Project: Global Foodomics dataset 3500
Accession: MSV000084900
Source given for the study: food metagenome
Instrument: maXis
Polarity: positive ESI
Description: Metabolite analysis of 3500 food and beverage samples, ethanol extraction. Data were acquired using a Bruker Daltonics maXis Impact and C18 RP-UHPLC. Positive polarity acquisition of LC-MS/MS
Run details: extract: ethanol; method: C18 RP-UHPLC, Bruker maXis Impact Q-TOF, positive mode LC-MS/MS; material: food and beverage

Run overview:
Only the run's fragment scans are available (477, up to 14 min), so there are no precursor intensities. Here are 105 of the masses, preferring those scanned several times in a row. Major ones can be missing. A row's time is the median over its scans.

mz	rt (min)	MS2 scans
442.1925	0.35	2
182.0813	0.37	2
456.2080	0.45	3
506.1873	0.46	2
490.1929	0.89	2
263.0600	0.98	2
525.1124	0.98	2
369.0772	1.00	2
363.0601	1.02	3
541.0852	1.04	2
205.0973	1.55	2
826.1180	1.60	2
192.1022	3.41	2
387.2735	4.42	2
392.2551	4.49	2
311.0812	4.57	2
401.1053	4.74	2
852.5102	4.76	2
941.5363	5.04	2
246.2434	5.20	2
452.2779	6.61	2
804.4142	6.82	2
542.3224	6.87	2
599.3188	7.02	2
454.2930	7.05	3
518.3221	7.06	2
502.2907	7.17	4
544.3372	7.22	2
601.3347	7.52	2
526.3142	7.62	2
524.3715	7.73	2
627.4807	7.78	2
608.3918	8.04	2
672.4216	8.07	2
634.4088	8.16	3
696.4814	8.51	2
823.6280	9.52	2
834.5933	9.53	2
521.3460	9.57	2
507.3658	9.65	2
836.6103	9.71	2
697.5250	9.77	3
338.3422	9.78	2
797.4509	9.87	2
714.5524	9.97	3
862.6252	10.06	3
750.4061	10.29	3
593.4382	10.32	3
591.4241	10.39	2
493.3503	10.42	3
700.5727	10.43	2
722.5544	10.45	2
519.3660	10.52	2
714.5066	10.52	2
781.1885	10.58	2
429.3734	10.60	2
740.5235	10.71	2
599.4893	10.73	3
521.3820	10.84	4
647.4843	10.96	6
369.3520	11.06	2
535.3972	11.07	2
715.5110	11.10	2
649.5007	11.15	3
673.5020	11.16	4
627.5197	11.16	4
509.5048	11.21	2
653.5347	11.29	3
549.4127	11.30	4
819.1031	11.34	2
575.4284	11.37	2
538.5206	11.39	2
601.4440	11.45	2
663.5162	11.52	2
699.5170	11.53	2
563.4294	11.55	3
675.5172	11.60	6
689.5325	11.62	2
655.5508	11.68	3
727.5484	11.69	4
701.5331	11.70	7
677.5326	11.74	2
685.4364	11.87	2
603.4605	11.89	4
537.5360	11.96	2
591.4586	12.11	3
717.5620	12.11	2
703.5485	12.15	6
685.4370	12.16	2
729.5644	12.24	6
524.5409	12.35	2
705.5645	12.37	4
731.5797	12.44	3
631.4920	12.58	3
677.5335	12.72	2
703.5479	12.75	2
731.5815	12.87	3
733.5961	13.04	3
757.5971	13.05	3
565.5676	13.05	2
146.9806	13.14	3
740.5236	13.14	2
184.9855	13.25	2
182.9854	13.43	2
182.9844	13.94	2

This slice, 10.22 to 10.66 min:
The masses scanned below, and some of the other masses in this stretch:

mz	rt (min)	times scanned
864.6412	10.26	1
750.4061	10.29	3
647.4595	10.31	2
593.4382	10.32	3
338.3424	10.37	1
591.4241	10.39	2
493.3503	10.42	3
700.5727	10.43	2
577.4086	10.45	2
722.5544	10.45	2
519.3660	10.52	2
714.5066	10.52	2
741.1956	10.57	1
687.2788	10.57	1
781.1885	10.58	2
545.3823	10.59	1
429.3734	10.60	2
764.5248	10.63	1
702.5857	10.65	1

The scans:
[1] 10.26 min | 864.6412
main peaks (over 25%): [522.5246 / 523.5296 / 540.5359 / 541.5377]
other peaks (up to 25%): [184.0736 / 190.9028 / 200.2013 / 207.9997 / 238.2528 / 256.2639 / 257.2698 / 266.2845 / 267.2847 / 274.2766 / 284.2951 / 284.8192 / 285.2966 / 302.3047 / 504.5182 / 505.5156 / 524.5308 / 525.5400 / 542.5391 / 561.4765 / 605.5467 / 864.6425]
Mass differences fit C12H20O10 to 540.5359. Fragment formulas: 540.5359 C34H70NO3+, 522.5246 C34H68NO2+, 284.2951 C18H38NO+, 256.2639 C16H34NO+. A weak lead: Hex2Cer 34:0;O2, C46H89NO13, [M+H]+. (p = 0.63)

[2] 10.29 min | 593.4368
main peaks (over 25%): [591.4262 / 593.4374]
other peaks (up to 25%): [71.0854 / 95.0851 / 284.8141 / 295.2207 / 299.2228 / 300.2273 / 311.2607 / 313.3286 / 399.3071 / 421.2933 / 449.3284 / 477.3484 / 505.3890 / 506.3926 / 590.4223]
Best ion formula, uncertain: C33H62NaO7+. This scan alone may not settle the call.

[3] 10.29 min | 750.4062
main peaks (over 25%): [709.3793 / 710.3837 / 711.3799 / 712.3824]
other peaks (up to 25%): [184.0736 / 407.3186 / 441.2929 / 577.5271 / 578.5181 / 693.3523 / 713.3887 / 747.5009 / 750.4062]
Formula candidates: C37H61NNaO13+ 0.10. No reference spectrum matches.

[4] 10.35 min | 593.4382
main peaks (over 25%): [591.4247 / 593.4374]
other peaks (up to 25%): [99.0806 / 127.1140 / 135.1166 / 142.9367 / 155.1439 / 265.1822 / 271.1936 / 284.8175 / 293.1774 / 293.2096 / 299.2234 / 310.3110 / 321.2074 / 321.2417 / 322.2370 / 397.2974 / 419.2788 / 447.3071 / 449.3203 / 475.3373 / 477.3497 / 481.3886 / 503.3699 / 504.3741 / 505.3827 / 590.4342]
Fragments: 503.3699 C29H52NaO5+, 321.2417 C20H33O3+, 293.2096 C16H30NaO3+. Best ion formula, uncertain: C33H62NaO7+.

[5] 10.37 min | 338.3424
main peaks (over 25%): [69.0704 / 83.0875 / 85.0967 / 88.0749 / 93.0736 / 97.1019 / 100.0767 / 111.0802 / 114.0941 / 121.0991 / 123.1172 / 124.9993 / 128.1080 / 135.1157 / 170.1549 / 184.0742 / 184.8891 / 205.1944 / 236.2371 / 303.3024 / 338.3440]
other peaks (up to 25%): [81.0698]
Fragments with one fitting formula: 123.1172 C9H15+, 111.0802 C7H11O+, 81.0698 C6H9+, 69.0704 C5H9+. No confident formula. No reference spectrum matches.

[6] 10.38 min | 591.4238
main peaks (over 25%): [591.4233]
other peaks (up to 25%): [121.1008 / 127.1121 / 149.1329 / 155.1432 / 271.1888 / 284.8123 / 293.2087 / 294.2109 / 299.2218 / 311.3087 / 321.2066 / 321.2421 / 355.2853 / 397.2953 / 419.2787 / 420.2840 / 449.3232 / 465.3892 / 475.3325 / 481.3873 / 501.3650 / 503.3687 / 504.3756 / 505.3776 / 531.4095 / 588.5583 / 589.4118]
Assigned ions: 321.2421 C20H33O3+, 293.2087 C16H30NaO3+. C33H60NaO7+; most likely C33H60O7 as [M+Na]+. No structure assigned. (p = 0.72)

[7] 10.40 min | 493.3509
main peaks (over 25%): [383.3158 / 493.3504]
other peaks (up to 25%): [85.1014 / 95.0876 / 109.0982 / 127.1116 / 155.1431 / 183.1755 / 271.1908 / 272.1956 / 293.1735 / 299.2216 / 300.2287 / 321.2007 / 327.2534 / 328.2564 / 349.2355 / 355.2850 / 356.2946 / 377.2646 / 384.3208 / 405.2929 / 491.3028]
Fragment formulas: 383.3158 C23H43O4+, 355.2850 C21H39O4+, 299.2216 C17H31O4+, 271.1908 C15H27O4+. C27H50NaO6+; most likely C27H50O6 as [M+Na]+. No structure assigned. (p = 0.98)

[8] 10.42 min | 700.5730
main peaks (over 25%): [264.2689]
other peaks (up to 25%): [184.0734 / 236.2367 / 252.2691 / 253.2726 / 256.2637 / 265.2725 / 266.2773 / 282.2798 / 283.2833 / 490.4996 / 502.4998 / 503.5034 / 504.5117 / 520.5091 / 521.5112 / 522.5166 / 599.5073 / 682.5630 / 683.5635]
Assigned product ions: 520.5091 C34H66NO2+, 282.2798 C18H36NO+, 264.2689 C18H34N+, 252.2691 C17H34N+. HexCer 18:1;O2/16:0, C40H77NO8, [M+H]+; hexosylceramide by its class-specific fragments.

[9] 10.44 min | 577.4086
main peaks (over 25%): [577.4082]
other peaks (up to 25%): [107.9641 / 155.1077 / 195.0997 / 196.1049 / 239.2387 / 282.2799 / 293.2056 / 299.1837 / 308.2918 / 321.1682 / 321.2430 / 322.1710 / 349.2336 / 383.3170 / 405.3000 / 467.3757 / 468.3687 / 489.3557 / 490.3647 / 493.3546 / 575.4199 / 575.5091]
Best ion formula, uncertain: C32H58NaO7+.

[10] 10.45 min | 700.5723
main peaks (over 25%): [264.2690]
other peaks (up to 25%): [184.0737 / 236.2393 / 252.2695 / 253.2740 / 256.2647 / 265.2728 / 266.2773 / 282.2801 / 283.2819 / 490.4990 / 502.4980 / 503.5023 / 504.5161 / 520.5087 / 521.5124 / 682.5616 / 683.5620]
Peaks explained: 282.2801 C18H36NO+, 264.2690 C18H34N+. The fragments point to hexosylceramide: HexCer 18:1;O2/16:0, C40H77NO8, [M+H]+.

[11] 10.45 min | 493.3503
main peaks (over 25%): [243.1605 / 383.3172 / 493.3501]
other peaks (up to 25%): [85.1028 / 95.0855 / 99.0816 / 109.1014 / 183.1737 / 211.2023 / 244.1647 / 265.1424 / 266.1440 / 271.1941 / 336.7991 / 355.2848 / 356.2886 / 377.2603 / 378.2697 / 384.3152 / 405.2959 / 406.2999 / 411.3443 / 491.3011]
The ion is C27H50NaO6+. This scan alone may not settle the call.

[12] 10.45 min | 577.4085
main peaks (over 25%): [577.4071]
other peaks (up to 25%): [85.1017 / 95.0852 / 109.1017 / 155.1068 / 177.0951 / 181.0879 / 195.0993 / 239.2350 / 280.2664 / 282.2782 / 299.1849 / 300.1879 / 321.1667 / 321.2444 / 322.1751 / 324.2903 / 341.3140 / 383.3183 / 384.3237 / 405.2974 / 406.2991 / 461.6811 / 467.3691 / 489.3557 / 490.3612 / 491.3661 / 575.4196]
Assigned product ions: 489.3557 C28H50NaO5+, 405.2974 C23H42NaO4+, 321.1667 C16H26NaO5+, 299.1849 C16H27O5+, 195.0993 C9H16NaO3+, 109.1017 C8H13+. Best ion formula, uncertain: C32H58NaO7+.

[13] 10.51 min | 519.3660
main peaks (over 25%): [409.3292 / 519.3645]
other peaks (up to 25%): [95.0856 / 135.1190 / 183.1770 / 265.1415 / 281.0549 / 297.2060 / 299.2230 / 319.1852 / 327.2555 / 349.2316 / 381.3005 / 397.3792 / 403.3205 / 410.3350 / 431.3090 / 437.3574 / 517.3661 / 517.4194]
Peaks explained: 409.3292 C23H46NaO4+, 381.3005 C23H41O4+, 297.2060 C17H29O4+, 265.1415 C13H22NaO4+. Best ion formula, uncertain: C29H52NaO6+.

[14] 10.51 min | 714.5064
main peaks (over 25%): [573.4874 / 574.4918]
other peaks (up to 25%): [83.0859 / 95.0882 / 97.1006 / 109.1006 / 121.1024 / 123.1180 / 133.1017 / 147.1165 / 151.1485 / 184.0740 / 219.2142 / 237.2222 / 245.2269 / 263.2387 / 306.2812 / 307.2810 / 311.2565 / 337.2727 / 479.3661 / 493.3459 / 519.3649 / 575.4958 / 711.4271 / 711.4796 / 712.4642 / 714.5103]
Assigned product ions: 573.4874 C37H65O4+, 237.2222 C16H29O+. Fragments are those of a phosphatidylethanolamine. Mass fits PE 34:3, C39H72NO8P, as [M+H]+. Sum composition; the individual chains are not resolved.

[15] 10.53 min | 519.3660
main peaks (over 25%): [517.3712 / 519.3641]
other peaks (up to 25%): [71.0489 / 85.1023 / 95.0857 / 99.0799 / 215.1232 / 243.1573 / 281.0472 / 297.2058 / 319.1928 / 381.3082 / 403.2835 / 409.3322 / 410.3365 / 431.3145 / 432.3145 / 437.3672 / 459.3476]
Assigned product ions: 431.3145 C25H44NaO4+, 409.3322 C25H45O4+, 297.2058 C17H29O4+, 243.1573 C11H24NaO4+, 99.0799 C6H11O+, 71.0489 C4H7O+. Best ion formula, uncertain: C29H52NaO6+. (p = 0.77)

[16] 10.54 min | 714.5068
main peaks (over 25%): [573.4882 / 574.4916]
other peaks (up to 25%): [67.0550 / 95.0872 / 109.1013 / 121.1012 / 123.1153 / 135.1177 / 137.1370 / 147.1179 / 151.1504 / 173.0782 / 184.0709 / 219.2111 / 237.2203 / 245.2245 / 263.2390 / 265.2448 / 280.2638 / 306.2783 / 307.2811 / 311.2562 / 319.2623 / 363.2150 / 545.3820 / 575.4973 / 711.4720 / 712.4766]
Assigned product ions: 573.4882 C37H65O4+, 121.1012 C9H13+. Fragments are those of a phosphatidylethanolamine. Mass fits PE 34:3, C39H72NO8P, as [M+H]+. Sum composition; the individual chains are not resolved.

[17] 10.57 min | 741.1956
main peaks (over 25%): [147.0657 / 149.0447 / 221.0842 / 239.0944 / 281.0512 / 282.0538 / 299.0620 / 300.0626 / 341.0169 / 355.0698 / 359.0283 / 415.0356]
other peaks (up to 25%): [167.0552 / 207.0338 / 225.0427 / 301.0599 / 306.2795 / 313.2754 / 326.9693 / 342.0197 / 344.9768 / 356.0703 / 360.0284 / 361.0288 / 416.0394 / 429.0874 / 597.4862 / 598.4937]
Fragments with one fitting formula: 149.0447 C5H9O5+, 147.0657 C6H11O4+. No confident formula. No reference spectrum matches.

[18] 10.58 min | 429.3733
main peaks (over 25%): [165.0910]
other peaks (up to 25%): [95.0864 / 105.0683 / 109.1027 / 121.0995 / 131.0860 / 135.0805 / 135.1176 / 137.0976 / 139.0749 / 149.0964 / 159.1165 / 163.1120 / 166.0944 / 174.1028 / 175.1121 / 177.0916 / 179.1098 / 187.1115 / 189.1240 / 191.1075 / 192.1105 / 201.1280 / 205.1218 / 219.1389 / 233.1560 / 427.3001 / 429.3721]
Assigned product ions: 165.0910 C10H13O2+, 163.1120 C11H15O+. The ion is C29H49O2+. (p = 0.98). Class: Prenol lipids.
Ranked candidates for C29H48O2 [M+H]+: Cc1c(C)c2c(c(C)c1O)CCC(C)(C=CCC(C)CCCC(C)CCCC(C)C)O2 0.26 | not listed 0.74

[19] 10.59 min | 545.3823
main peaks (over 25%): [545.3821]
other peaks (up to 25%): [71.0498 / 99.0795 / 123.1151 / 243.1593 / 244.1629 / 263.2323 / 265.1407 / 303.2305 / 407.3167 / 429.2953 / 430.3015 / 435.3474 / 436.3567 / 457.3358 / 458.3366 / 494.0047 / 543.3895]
Peaks explained: 435.3474 C27H47O4+, 407.3167 C25H43O4+, 265.1407 C13H22NaO4+, 243.1593 C13H23O4+. Best ion formula, uncertain: C31H54NaO6+.

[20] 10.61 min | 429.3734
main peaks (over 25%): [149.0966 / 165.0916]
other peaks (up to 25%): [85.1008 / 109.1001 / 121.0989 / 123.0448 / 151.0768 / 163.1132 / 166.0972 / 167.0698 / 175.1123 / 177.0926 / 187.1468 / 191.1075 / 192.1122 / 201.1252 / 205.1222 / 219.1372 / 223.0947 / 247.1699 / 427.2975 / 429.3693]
Fragment formulas: 165.0916 C10H13O2+, 149.0966 C10H13O+. Best ion formula, uncertain: C29H49O2+. (p = 0.58)

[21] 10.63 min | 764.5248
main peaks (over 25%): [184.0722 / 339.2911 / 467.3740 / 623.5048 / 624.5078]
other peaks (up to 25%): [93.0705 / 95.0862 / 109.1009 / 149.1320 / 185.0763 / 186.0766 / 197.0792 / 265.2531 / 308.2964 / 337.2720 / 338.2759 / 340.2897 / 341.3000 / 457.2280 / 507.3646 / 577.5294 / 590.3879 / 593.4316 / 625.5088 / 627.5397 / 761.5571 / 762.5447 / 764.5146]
Fragments: 623.5048 C41H67O4+, 467.3740 C28H51O5+. The ion is C43H75NO8P+. (p = 0.99) Class: Glycerophospholipids.

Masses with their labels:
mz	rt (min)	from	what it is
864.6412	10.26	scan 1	tentatively Hex2Cer 34:0;O2, C46H89NO13 [M+H]+
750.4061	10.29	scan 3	unlabelled
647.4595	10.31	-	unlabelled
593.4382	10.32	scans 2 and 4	tentatively C33H62NaO7+
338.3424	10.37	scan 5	unlabelled
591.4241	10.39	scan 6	probably C33H60O7 [M+Na]+
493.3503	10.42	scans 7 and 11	probably C27H50O6 [M+Na]+
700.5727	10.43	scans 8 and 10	HexCer 18:1;O2/16:0, C40H77NO8 [M+H]+
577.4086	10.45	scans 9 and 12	tentatively C32H58NaO7+
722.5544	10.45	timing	probably [M+Na]+ of the molecule that gives 700.5727 (HexCer 18:1;O2/16:0)
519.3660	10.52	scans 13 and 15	tentatively C29H52NaO6+
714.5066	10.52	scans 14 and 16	PE 34:3, C39H72NO8P [M+H]+
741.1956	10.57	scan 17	unlabelled
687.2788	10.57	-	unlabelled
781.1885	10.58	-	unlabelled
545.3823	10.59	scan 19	tentatively C31H54NaO6+
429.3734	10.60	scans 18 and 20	C29H49O2+
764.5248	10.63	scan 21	C43H75NO8P+
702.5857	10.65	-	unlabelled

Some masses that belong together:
- At 10.43 min, 2 masses probably come from one molecule, HexCer 18:1;O2/16:0 (C40H77NO8): 700.5727 [M+H]+ and 722.5544 [M+Na]+.